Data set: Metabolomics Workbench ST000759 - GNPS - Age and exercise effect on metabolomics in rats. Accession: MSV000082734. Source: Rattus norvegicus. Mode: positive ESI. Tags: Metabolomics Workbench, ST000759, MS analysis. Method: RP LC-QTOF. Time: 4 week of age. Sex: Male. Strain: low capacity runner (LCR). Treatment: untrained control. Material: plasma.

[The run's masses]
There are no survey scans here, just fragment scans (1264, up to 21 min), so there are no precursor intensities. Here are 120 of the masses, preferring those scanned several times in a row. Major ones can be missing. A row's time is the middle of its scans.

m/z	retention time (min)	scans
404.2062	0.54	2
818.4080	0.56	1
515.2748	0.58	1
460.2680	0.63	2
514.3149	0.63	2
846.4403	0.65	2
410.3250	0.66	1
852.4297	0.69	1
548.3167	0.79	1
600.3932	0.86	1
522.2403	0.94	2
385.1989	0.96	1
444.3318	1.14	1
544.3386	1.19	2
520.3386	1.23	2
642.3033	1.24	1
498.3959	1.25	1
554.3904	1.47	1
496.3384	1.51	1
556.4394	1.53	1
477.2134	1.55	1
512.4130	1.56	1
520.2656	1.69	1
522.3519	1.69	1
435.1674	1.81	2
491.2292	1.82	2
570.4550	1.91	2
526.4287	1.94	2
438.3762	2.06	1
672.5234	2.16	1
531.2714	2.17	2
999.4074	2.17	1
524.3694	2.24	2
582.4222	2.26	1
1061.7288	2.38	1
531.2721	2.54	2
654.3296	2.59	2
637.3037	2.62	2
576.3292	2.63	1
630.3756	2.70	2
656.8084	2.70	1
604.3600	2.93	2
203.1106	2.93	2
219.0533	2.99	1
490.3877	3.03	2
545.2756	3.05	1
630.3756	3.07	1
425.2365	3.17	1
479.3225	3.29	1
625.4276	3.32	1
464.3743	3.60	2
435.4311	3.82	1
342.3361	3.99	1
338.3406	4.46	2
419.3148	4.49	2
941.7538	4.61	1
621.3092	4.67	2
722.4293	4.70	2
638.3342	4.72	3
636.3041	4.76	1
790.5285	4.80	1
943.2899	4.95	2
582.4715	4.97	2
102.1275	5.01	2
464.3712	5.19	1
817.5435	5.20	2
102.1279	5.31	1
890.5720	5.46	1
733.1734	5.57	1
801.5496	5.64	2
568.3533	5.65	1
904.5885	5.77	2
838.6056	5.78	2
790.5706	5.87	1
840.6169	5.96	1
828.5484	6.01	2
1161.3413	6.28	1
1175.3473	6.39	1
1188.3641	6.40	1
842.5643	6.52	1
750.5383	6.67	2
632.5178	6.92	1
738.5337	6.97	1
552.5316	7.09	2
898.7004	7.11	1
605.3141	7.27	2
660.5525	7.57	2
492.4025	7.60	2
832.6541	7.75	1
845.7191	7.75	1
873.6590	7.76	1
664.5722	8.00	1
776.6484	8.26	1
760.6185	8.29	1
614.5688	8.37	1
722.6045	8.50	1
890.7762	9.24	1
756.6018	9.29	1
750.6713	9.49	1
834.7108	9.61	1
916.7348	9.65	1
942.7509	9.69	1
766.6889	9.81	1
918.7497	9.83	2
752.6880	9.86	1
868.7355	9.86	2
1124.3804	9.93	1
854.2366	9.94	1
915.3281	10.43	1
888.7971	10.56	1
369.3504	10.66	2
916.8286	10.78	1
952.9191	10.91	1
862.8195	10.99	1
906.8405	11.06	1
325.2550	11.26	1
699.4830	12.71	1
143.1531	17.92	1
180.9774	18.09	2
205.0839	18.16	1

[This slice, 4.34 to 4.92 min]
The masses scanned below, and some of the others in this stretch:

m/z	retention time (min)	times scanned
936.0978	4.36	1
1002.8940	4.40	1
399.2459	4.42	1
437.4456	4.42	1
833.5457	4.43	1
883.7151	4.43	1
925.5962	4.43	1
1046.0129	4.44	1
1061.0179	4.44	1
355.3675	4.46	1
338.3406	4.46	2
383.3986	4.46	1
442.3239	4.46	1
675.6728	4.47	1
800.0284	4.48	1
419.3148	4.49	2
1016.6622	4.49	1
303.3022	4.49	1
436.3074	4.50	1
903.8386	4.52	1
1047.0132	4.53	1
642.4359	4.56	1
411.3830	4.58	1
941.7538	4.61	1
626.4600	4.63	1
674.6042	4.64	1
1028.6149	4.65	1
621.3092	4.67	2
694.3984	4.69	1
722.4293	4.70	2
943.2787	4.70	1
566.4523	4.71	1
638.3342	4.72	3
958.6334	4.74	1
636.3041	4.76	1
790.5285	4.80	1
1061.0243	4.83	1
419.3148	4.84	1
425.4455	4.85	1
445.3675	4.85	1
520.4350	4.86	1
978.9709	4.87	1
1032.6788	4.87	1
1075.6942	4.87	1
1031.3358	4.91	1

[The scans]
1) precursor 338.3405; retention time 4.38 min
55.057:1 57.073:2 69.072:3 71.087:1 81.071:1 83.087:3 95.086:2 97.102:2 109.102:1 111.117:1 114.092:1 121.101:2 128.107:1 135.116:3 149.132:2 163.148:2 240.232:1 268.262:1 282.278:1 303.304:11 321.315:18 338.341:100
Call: Composition C22H44NO+; not identified further. Likely class: Fatty Acyls.
Fragment ions:
  m/z 95.086 C7H11+
  m/z 97.102 C7H13+
  m/z 109.102 C8H13+
  m/z 111.117 C8H15+
  m/z 114.092 C6H12NO+
  m/z 121.101 C9H13+
  m/z 128.107 C7H14NO+
  m/z 135.116 C10H15+
  m/z 149.132 C11H17+
  m/z 163.148 C12H19+
  m/z 240.232 C15H30NO+
  m/z 268.262 C17H34NO+
  m/z 282.278 C18H36NO+
  m/z 303.304 C22H39+
  m/z 321.315 C22H41O+
  m/z 338.341 C22H44NO+ (precursor)

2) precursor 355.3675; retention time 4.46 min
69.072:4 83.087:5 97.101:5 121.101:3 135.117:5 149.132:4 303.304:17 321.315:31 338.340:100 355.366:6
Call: Ion formula probably C22H47N2O+.
Fragment ions:
  m/z 97.101 C7H13+
  m/z 135.117 C10H15+
  m/z 149.132 C11H17+
  m/z 338.340 C22H44NO+
  m/z 355.366 C22H47N2O+ (precursor)

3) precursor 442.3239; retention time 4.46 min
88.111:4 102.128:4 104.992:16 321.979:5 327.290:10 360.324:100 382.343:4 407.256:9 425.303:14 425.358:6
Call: Formula candidates: C23H44N3O5+ 0.09. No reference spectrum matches.

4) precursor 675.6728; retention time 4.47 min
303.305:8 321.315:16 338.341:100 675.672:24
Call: Composition C44H87N2O2+; not identified further.
Fragment ions:
  m/z 303.305 C22H39+
  m/z 321.315 C22H41O+
  m/z 338.341 C22H44NO+
  m/z 675.672 C44H87N2O2+ (precursor)

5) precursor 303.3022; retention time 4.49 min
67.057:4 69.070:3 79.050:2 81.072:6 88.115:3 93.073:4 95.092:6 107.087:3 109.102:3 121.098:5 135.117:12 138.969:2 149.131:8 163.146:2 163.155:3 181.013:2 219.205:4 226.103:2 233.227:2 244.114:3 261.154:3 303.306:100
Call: Composition C22H39+; not identified further. May be an in-source fragment.

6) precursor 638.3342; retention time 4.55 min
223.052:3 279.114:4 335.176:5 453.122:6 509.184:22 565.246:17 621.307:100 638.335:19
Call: Ion formula probably C33H54NO7P2+.
Fragment ions:
  m/z 453.122 C21H27O7P2+
  m/z 509.184 C25H35O7P2+
  m/z 565.246 C29H43O7P2+
  m/z 621.307 C33H51O7P2+
  m/z 638.335 C33H54NO7P2+ (precursor)
Possible structures for C33H50O7P2 [M+NH4]+ (probability):
  39% CC(C)(C)c1ccc(OP2OCC3(CO2)COP(=O)(Oc2ccc(C(C)(C)C)cc2C(C)(C)C)OC3)c(C(C)(C)C)c1
  61% not listed

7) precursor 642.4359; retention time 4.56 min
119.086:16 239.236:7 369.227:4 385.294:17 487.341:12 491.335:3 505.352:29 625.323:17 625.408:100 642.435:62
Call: Formula candidates: C38H60NO7+ 0.53. Under C38H60NO7+: fragment formulas: 625.408 C38H57O7+, 505.352 C30H49O6+, 487.341 C30H47O5+, 385.294 C22H41O5+, 239.236 C16H31O+, 119.086 C9H11+. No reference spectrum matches.

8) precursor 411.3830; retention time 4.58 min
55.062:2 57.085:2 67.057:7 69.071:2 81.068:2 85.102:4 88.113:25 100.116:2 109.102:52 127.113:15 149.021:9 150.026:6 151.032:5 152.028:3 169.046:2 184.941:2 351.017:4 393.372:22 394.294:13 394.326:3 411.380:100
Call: Low-mass fragments fit 109.102 C8H13+, 88.113 C5H14N+, 85.102 C6H13+. No confident formula. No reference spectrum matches.

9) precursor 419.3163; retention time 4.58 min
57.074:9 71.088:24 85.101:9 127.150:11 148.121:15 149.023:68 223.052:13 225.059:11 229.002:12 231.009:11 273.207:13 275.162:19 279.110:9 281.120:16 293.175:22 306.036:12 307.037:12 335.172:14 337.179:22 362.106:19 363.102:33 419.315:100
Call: Composition C26H43O4+; not identified further. A better scan would help confirm this.

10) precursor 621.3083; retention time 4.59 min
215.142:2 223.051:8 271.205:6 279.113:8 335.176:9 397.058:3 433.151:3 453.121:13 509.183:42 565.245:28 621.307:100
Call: C33H51O7P2+; most likely C33H50O7P2 as [M+H]+. No structure assigned.
Fragment ions:
  m/z 215.142 C15H19O+
  m/z 223.051 C11H12O3P+
  m/z 271.205 C19H27O+
  m/z 397.058 C17H19O7P2+
  m/z 433.151 C19H31O7P2+
  m/z 453.121 C21H27O7P2+
  m/z 509.183 C25H35O7P2+
  m/z 565.245 C29H43O7P2+
  m/z 621.307 C33H51O7P2+ (precursor)

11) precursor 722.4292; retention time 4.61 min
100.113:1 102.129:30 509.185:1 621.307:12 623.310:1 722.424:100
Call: Low-mass fragments fit 102.129 C6H16N+. Formula candidates: C35H64NO14+ 0.13. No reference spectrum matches.

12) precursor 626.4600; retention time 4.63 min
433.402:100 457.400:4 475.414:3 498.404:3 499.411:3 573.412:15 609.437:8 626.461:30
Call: C35H64NO8+; most likely C35H60O8 as [M+NH4]+. No structure assigned.
Fragment ions:
  m/z 433.402 C29H53O2+
  m/z 573.412 C35H57O6+
  m/z 609.437 C35H61O8+
  m/z 626.461 C35H64NO8+ (precursor)
Possible structures for C35H60O8 [M+NH4]+ (probability):
  14% CCCCCCCCCCCCCCCCCCCCCCCc1cc(O)cc(OC2OC(C(=O)O)C(O)C(O)C2O)c1 (in silico)
  3% CCCCCCCCCCCCCCCCCCCCCc1cc(OC)c(C)c(OC2OC(C(=O)O)C(O)C(O)C2O)c1 (in silico)
  83% not listed

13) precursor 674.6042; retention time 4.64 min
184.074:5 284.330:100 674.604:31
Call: Formula candidates: C43H80NO4+ 0.44. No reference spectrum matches.

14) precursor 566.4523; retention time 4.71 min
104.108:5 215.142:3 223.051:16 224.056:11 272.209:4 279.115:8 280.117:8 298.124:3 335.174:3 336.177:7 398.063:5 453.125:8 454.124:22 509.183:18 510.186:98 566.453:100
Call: Ion formula probably C30H65NO6P+.

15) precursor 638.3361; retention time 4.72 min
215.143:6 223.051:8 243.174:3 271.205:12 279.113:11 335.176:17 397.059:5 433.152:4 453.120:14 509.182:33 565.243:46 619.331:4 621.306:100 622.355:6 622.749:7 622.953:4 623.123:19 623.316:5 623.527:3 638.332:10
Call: Elutes with scan 10, and the two masses fit one molecule, C33H50O7P2, as [M+H]+ there and [M+NH4]+ here. So this ion is probably C33H54NO7P2+.

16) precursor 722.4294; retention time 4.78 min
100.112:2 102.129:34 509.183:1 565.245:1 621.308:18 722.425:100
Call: Low-mass fragments fit 102.129 C6H16N+. Formula candidates: C35H64NO14+ 0.21. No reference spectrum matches.

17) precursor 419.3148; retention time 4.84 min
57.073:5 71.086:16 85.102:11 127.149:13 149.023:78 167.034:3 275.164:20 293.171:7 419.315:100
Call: Likely Diisononyl phthalate, CC(C)CCCCCCOC(=O)c1ccccc1C(=O)OCCCCCCC(C)C or a close isomer (C26H42O4, [M+H]+). Likely class: Benzene and substituted derivatives.
Fragment ions:
  m/z 71.086 C5H11+
  m/z 85.102 C6H13+
  m/z 149.023 C8H5O3+
  m/z 167.034 C8H7O4+
  m/z 275.164 C17H23O3+
  m/z 419.315 C26H43O4+ (precursor)

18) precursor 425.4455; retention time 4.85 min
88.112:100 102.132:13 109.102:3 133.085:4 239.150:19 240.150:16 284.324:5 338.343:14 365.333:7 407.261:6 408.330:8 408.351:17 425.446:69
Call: Low-mass fragments fit 88.112 C5H14N+. Formula candidates: C27H57N2O+ 0.16. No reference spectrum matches.

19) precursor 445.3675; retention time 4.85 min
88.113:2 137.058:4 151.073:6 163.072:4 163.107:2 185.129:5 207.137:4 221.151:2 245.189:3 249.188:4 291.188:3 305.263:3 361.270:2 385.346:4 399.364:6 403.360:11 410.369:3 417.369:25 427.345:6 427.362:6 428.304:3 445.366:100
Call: Composition C29H49O3+; not identified further. A better scan would help confirm this.

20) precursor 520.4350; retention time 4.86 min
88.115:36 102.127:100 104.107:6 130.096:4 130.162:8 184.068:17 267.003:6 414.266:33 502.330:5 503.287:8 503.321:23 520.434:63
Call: Low-mass fragments fit 104.107 C5H14NO+, 102.127 C6H16N+. No confident formula. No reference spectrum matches.

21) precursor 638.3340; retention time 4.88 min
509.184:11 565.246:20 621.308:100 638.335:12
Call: This mass peaks at the same time as that of scan 10, and the two masses fit one molecule, C33H50O7P2, as [M+H]+ there and [M+NH4]+ here. The ion is then C33H54NO7P2+.
Fragment ions:
  m/z 509.184 C25H35O7P2+
  m/z 565.246 C29H43O7P2+
  m/z 621.308 C33H51O7P2+
  m/z 638.335 C33H54NO7P2+ (precursor)
Possible structures for C33H50O7P2 [M+NH4]+ (probability):
  39% CC(C)(C)c1ccc(OP2OCC3(CO2)COP(=O)(Oc2ccc(C(C)(C)C)cc2C(C)(C)C)OC3)c(C(C)(C)C)c1
  61% not listed

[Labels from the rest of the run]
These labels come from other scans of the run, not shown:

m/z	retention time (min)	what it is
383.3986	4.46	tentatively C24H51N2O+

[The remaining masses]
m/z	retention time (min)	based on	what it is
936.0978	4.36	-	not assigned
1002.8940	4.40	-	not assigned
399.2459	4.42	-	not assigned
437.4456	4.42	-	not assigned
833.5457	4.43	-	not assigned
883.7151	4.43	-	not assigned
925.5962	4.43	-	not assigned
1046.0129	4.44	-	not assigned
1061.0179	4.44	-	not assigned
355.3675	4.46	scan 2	tentatively C22H47N2O+
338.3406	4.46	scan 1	C22H44NO+
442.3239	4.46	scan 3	not assigned
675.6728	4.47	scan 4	C44H87N2O2+
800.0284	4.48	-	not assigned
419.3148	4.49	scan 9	probably C26H43O4+
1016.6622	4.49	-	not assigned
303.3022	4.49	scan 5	probably C22H39+
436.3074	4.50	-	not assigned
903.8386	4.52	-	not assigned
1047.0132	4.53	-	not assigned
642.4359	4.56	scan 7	not assigned
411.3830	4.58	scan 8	not assigned
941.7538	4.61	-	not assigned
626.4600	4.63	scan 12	probably C35H60O8 [M+NH4]+
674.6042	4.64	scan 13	not assigned
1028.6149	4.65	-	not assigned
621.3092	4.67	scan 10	probably C33H50O7P2 [M+H]+
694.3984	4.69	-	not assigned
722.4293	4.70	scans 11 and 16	not assigned
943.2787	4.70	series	likely a PEG-type polymer or detergent, one of a series with steps of C2H4O
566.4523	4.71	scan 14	tentatively C30H65NO6P+
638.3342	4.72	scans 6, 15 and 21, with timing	probably [M+NH4]+ of the molecule that gives 621.3092 (C33H50O7P2)
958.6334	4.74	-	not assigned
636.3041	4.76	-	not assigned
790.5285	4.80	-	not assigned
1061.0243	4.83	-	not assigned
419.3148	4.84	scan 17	likely Diisononyl phthalate or an isomer, C26H42O4 [M+H]+, usually a lab contaminant
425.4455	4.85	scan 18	not assigned
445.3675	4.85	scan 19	probably C29H49O3+
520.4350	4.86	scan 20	not assigned
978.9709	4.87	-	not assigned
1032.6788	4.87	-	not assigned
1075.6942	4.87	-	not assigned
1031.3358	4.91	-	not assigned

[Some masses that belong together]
- At 4.67 min, 2 masses probably come from one molecule, C33H50O7P2: 621.3092 [M+H]+ and 638.3342 [M+NH4]+.